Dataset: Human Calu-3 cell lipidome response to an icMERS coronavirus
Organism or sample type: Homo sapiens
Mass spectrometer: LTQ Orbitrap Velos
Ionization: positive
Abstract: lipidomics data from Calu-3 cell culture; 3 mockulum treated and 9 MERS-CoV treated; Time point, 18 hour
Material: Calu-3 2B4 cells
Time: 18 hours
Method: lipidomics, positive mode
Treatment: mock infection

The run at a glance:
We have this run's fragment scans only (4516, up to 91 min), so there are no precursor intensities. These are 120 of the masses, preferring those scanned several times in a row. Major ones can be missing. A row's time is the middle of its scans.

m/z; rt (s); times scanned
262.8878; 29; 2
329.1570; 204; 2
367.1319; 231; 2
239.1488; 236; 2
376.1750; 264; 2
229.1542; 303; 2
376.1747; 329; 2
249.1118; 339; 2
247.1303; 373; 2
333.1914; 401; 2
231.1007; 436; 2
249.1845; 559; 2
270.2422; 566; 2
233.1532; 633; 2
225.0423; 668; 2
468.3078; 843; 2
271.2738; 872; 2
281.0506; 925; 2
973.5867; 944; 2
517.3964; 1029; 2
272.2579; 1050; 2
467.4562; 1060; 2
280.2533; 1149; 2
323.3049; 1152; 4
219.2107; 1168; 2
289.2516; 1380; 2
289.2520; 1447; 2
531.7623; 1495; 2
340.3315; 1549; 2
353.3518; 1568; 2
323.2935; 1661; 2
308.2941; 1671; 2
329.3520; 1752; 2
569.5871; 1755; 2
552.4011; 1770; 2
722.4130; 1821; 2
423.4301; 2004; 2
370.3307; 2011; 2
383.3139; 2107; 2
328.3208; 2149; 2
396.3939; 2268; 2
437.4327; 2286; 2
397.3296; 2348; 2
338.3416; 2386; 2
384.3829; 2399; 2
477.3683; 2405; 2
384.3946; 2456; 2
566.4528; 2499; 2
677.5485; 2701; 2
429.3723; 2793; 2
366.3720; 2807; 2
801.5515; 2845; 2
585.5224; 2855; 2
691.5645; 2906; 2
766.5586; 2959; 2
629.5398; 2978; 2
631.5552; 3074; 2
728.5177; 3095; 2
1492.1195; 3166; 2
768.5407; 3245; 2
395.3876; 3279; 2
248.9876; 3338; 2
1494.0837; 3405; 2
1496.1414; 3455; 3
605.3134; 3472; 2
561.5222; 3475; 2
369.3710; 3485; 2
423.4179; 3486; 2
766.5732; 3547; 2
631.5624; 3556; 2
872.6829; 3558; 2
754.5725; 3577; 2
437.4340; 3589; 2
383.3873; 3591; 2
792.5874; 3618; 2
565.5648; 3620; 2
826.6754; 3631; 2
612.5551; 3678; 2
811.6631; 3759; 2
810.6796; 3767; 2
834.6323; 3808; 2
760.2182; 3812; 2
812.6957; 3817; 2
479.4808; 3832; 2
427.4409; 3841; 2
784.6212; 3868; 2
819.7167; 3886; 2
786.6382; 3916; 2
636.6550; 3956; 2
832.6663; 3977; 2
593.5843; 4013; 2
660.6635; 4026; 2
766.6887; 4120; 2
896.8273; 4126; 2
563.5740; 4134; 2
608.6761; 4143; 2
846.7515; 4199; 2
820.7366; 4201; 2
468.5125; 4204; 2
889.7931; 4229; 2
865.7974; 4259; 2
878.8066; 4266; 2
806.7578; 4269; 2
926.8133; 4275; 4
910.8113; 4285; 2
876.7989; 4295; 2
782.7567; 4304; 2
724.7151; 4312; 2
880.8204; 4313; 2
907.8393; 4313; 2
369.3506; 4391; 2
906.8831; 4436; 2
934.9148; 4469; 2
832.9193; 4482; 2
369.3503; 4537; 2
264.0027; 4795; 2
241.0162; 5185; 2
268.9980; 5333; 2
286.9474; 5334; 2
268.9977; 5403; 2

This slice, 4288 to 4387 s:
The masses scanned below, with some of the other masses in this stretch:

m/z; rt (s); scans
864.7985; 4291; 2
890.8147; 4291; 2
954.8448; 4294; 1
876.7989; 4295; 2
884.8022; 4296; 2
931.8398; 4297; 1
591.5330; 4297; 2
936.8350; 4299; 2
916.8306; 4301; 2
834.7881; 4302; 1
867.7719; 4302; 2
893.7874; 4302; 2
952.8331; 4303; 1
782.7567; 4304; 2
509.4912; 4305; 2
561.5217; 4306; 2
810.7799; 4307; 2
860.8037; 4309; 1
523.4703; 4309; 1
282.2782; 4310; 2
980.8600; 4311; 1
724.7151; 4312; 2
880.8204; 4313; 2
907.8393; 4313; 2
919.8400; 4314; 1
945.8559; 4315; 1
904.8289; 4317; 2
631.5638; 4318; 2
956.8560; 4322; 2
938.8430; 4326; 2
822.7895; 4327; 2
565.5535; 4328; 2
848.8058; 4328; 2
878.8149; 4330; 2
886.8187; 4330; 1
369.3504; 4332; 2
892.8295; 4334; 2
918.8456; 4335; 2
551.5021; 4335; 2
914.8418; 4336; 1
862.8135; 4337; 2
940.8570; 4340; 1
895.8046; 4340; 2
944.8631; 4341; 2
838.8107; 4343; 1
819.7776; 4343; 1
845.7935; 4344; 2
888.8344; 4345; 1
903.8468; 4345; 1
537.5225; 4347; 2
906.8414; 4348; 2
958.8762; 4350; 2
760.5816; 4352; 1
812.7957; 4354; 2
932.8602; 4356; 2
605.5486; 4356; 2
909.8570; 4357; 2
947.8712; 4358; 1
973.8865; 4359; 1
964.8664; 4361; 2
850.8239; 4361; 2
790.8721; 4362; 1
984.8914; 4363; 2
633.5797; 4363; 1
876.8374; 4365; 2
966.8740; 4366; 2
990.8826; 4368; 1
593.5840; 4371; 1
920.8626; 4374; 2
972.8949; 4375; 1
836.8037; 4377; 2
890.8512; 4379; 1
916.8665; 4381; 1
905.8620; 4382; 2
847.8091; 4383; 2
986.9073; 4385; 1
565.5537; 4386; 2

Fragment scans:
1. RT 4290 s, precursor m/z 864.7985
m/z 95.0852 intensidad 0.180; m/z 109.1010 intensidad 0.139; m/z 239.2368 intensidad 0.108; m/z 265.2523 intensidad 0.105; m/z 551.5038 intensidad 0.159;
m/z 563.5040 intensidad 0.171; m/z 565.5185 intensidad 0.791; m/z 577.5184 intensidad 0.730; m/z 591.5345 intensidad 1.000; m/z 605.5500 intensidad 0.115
Fragment formulas: 591.5345 C38H71O4+, 577.5184 C37H69O4+, 565.5185 C36H69O4+. triacylglycerol; TG 51:1; C54H102O6; [M+NH4]+. Only the total of carbons and double bonds is known.

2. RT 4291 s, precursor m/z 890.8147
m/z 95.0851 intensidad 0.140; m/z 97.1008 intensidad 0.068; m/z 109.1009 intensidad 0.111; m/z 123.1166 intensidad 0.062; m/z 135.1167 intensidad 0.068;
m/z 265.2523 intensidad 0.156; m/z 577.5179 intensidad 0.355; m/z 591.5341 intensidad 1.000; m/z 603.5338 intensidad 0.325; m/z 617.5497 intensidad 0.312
Level 3: TG 53:2 | C56H104O6 | [M+NH4]+.

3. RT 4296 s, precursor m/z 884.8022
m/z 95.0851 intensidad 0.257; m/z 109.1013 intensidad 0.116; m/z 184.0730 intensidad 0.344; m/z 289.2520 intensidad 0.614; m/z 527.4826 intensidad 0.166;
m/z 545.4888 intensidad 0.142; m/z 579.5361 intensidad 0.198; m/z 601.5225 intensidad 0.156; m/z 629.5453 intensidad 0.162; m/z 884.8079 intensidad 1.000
By mass alone: 109.1013 C8H13+, 95.0851 C7H11+. No formula scored well. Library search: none.

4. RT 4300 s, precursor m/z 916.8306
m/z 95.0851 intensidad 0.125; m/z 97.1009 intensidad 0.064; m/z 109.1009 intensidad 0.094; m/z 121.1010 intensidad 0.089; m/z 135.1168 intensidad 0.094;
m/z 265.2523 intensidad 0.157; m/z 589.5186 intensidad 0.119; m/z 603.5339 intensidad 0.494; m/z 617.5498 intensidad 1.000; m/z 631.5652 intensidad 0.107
triacylglycerol; TG 55:3; C58H106O6; [M+NH4]+. Sum composition; the individual chains are not resolved.

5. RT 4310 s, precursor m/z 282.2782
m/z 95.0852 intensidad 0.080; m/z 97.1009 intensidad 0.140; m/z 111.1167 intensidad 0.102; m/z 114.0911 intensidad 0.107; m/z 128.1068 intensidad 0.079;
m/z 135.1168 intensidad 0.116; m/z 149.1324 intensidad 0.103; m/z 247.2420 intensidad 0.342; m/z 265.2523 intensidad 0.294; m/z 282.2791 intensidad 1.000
Losses from the precursor: NH3 to 265.2523, H2O + NH3 to 247.2420. A weak lead: FA 18:1 amide, C18H35NO, [M+H]+. Estimated probability 0.61.

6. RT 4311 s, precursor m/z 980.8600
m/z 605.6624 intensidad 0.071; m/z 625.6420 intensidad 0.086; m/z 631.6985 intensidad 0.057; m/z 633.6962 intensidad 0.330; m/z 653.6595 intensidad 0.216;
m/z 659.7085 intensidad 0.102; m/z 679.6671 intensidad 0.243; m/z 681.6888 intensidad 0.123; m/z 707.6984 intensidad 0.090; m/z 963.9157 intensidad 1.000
Tentative composition C63H114NO6+. A better scan would help confirm this.

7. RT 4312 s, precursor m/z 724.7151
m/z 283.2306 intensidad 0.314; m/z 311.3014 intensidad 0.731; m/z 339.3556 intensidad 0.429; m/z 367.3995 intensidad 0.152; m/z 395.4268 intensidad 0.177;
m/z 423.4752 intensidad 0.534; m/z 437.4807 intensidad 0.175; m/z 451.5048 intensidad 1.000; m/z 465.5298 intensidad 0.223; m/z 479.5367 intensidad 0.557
Tentative composition C46H94NO4+. A better scan would help confirm this.

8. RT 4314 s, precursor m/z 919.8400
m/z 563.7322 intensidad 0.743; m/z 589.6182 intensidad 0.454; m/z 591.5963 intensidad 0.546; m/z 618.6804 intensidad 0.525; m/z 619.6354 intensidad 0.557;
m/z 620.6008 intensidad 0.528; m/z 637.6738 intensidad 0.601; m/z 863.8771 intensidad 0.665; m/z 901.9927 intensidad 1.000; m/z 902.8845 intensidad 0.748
Tentative composition C57H111N2O6+. Another ion of the same compound would help confirm this.

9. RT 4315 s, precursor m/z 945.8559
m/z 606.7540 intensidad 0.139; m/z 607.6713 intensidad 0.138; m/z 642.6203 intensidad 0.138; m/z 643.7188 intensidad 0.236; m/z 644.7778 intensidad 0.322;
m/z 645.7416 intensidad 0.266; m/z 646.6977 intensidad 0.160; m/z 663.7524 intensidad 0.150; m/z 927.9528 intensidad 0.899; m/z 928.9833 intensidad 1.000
The ion is C59H113N2O6+. Another ion of the same compound would help confirm this.

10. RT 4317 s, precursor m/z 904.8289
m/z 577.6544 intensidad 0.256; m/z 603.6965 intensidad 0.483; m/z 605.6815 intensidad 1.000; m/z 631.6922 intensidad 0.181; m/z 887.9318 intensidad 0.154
Tentative composition C57H110NO6+.

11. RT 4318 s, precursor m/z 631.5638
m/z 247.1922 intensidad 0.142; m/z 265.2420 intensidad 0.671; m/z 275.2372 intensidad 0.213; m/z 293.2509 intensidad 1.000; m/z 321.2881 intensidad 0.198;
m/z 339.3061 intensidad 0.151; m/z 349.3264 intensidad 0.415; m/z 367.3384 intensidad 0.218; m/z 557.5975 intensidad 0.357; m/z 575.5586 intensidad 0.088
The ion is C41H75O4+. A better scan would help confirm this.

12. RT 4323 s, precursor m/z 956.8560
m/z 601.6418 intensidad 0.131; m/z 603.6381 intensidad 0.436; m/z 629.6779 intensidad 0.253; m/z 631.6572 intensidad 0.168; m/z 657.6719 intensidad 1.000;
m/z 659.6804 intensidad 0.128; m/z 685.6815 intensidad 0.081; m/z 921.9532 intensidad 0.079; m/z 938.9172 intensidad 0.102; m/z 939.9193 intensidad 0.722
Tentative composition C61H112NO6+. What was isolated is the M+2 isotope of that ion.

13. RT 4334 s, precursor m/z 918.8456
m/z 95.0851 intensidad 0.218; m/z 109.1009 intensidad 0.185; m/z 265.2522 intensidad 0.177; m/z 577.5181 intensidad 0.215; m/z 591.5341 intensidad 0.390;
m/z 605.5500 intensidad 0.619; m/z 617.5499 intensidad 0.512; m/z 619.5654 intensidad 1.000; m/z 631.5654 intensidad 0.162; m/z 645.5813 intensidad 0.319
[M+NH4]+ of TG 55:2, C58H108O6 (rule-based lipid annotation). Only the total of carbons and double bonds is known.

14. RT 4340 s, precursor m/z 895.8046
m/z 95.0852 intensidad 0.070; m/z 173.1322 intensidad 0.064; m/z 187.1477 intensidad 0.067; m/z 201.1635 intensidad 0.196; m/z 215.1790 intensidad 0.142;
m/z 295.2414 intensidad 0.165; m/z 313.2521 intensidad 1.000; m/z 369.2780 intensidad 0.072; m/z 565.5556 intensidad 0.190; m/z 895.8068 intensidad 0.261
Fragment formulas: 565.5556 C37H73O3+, 369.2780 C25H37O2+, 313.2521 C22H33O+, 295.2414 C22H31+, 215.1790 C16H23+, 201.1635 C15H21+. Ion C59H107O5+, likely [M+H]+ of C59H106O5; structure open. Estimated probability 0.94. Likely class: Glycerolipids.

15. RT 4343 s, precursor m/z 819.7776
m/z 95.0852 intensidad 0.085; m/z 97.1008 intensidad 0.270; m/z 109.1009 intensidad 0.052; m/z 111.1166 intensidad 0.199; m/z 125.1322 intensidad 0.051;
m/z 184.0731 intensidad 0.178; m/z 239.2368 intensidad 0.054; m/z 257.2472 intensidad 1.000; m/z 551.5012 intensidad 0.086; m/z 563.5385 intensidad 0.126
Fragments: 257.2472 C16H33O2+, 97.1008 C7H13+. Ion C53H103O5+, likely [M+H]+ of C53H102O5; structure open. Estimated probability 0.96. Likely class: Glycerolipids.

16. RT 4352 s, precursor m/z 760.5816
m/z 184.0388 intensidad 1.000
The ion is C42H83NO8P+. Estimated probability 0.97. Likely class: Glycerophospholipids.

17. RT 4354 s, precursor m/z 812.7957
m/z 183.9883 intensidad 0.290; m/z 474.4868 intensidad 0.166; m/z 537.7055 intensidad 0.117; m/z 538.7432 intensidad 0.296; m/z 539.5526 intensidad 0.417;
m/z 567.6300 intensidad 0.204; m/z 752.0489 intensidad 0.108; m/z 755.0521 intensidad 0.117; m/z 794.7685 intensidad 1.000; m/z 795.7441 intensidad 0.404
Tentative composition C51H104NO5+. What was isolated is the M+2 isotope of that ion.

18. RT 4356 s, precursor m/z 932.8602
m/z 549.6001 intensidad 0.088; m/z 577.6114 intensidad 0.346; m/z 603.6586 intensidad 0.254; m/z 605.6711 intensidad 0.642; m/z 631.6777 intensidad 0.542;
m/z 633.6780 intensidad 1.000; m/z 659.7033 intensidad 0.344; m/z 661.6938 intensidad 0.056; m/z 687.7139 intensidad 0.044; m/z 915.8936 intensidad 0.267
The ion is C59H114NO6+. A better scan would help confirm this.

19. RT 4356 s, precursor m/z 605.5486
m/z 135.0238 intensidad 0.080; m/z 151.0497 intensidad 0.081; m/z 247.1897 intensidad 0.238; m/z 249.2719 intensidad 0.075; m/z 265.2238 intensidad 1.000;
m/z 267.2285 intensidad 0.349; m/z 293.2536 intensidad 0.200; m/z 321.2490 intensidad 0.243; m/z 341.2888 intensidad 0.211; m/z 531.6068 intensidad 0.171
The ion is C39H73O4+. A better scan would help confirm this.

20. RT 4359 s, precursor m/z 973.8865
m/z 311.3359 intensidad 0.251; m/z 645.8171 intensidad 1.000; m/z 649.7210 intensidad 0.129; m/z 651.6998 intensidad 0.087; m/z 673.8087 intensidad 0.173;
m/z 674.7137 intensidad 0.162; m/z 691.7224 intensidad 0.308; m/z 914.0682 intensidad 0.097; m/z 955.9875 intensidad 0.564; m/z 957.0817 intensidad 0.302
Tentative composition C61H117N2O6+. Another ion of the same compound would help confirm this.

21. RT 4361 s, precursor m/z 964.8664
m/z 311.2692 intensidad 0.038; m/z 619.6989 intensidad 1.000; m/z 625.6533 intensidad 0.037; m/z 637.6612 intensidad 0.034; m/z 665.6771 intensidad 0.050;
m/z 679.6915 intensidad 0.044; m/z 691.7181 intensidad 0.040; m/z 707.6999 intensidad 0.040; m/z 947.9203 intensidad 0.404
Tentative composition C63H114NO5+. A better scan would help confirm this. Estimated probability 0.78.

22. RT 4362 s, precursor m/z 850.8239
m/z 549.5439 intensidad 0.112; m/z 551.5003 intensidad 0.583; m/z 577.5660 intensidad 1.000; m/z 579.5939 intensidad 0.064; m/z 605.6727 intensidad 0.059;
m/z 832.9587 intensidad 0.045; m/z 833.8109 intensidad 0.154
Tentative composition C54H108NO5+. A better scan would help confirm this.

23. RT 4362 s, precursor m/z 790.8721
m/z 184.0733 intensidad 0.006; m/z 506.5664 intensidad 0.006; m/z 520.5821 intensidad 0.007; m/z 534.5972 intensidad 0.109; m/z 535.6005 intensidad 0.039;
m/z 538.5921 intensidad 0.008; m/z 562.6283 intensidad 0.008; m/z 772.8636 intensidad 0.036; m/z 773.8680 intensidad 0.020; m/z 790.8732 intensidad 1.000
Losses from the precursor: H2O to 772.8636. Tentatively N,N-dioctadecyloctadecan-1-amine oxide, CCCCCCCCCCCCCCCCCC[N+]([O-])(CCCCCCCCCCCCCCCCCC)CCCCCCCCCCCCCCCCCC or a related isomer (C54H111NO, [M+H]+). Estimated probability 0.60.

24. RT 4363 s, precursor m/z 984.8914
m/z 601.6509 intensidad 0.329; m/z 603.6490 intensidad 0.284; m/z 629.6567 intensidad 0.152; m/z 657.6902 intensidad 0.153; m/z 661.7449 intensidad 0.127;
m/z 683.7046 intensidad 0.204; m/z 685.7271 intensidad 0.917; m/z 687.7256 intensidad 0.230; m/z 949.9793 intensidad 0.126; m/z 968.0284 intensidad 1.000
Tentative composition C63H118NO6+.

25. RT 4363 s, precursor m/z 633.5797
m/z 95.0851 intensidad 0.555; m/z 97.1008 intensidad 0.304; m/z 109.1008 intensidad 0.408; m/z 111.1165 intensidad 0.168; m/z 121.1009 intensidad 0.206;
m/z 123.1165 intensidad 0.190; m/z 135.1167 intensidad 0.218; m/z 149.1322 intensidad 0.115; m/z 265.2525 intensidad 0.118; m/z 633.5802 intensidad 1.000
Tentative composition C41H77O4+. Estimated probability 0.81.

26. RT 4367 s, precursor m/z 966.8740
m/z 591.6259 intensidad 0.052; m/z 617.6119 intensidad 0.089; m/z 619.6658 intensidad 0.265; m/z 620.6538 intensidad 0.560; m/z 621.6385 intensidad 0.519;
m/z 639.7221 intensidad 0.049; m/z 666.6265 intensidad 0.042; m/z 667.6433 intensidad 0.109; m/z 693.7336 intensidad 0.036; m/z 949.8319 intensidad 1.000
Tentative composition C63H114NO5+. What was isolated is the M+2 isotope of that ion.

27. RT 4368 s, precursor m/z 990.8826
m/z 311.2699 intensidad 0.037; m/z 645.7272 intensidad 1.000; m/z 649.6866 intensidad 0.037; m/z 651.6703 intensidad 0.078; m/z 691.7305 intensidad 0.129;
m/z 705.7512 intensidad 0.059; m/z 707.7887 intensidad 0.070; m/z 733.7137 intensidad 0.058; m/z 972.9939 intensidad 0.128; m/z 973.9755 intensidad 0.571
Assigned ions: 691.7305 C47H95O2+, 645.7272 C46H93+. Tentative composition C65H116NO5+.

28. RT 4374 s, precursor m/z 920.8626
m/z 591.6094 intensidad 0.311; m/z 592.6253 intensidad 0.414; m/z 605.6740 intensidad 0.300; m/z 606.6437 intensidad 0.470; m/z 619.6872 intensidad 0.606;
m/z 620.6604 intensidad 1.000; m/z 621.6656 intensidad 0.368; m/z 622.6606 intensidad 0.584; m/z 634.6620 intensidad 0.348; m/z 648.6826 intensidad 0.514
Tentative composition C58H114NO6+.

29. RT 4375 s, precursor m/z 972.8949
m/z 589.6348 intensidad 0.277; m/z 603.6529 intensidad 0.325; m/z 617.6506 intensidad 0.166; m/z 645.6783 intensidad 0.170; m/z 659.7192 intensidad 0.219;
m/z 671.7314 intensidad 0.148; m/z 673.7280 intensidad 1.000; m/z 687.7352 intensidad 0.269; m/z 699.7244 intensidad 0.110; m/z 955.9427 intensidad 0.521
Tentative composition C62H118NO6+. A better scan would help confirm this.

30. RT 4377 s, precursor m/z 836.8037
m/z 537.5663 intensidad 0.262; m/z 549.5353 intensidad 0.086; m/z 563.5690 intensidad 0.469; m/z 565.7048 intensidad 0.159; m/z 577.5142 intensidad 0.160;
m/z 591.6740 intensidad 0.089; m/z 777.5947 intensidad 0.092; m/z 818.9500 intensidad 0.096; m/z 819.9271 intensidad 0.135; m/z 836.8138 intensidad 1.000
Tentative composition C53H106NO5+. A better scan would help confirm this.

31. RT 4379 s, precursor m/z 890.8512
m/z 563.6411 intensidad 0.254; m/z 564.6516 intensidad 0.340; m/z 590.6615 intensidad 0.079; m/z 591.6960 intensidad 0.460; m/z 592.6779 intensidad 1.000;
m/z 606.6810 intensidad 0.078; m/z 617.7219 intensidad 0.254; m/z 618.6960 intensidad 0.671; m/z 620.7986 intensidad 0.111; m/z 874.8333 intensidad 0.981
Tentative composition C57H112NO5+.

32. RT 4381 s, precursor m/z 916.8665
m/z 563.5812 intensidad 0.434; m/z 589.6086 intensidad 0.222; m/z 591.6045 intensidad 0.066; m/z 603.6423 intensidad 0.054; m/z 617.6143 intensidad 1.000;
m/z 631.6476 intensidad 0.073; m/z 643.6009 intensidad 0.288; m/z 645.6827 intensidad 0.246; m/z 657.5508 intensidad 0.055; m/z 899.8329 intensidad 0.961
Tentative composition C59H114NO5+.

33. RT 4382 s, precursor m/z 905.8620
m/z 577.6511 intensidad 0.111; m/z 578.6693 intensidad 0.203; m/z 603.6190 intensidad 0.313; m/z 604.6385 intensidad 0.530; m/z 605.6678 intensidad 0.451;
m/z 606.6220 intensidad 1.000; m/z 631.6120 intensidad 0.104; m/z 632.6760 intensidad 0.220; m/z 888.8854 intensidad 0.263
Tentative composition C57H113N2O5+. A better scan would help confirm this.

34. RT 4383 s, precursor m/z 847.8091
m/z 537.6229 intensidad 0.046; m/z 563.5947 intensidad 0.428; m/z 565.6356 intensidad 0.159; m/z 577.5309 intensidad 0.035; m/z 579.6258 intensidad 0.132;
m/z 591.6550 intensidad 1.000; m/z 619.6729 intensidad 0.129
Tentative composition C55H107O5+. A better scan would help confirm this. Much of the strong signal is not assigned to this ion.

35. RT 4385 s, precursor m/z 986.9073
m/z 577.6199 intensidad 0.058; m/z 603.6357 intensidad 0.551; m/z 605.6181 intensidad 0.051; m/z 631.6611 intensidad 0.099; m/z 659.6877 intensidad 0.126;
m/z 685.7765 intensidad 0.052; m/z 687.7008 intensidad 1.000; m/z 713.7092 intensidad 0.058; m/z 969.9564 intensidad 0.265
Ion C63H120NO6+, likely [M+NH4]+ of C63H116O6; structure open. Estimated probability 0.86. Likely class: Glycerolipids. A better scan would help confirm this.

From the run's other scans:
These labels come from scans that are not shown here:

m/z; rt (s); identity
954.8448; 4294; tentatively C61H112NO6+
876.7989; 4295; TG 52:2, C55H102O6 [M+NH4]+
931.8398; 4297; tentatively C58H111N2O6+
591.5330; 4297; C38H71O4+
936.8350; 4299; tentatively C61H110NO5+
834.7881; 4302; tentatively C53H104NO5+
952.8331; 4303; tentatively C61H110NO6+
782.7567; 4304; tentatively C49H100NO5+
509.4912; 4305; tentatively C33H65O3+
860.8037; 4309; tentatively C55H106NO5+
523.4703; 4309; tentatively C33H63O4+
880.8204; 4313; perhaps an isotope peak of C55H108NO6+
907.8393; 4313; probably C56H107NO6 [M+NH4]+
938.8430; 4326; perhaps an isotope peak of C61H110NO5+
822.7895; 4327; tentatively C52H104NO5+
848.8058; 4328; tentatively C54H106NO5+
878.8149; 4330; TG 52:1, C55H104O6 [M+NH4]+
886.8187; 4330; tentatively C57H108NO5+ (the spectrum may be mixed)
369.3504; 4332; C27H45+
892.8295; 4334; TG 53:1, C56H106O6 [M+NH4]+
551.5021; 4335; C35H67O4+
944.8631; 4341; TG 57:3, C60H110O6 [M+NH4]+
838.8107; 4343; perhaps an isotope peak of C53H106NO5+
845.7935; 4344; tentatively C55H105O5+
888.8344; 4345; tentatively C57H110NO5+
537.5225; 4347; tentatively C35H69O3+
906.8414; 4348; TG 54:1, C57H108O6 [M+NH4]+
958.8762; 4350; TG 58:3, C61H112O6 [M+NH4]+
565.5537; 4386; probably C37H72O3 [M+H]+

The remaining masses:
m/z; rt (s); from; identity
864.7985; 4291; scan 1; TG 51:1, C54H102O6 [M+NH4]+
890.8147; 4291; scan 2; TG 53:2, C56H104O6 [M+NH4]+
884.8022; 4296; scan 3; unlabelled
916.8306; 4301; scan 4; TG 55:3, C58H106O6 [M+NH4]+
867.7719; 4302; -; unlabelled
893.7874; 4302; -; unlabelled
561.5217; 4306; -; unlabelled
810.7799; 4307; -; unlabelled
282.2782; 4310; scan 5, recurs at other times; tentatively FA 18:1 amide, C18H35NO [M+H]+, usually a lab contaminant (perhaps background, or a peak's tail)
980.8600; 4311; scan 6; tentatively C63H114NO6+
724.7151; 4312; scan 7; tentatively C46H94NO4+
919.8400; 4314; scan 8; tentatively C57H111N2O6+
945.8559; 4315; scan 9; probably C59H113N2O6+
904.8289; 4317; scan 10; tentatively C57H110NO6+
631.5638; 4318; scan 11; probably C41H75O4+
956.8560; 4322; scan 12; perhaps an isotope peak of C61H112NO6+
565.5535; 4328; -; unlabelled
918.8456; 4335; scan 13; TG 55:2, C58H108O6 [M+NH4]+
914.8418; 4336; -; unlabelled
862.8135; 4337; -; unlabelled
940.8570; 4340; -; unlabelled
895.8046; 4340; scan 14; probably C59H106O5 [M+H]+
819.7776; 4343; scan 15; probably C53H102O5 [M+H]+
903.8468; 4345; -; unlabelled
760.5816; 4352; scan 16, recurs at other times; C42H83NO8P+ (perhaps background, or a peak's tail)
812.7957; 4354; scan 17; perhaps an isotope peak of C51H104NO5+
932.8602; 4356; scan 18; probably C59H114NO6+
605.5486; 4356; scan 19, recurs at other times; probably C39H73O4+ (perhaps background, or a peak's tail)
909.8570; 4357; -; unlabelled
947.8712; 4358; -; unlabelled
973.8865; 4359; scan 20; tentatively C61H117N2O6+
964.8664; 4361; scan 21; tentatively C63H114NO5+
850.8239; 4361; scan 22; tentatively C54H108NO5+
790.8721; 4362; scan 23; tentatively N,N-dioctadecyloctadecan-1-amine oxide or an isomer, C54H111NO [M+H]+, usually a lab contaminant
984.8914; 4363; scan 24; tentatively C63H118NO6+
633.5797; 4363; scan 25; tentatively C41H77O4+
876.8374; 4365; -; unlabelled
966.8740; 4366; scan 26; perhaps an isotope peak of C63H114NO5+
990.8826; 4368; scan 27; tentatively C65H116NO5+
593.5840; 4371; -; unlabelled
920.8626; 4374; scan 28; tentatively C58H114NO6+
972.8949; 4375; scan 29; tentatively C62H118NO6+
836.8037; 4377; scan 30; tentatively C53H106NO5+
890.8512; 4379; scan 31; tentatively C57H112NO5+
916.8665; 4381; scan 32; tentatively C59H114NO5+
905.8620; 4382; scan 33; tentatively C57H113N2O5+
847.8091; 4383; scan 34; tentatively C55H107O5+ (the spectrum may be mixed)
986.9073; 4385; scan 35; probably C63H116O6 [M+NH4]+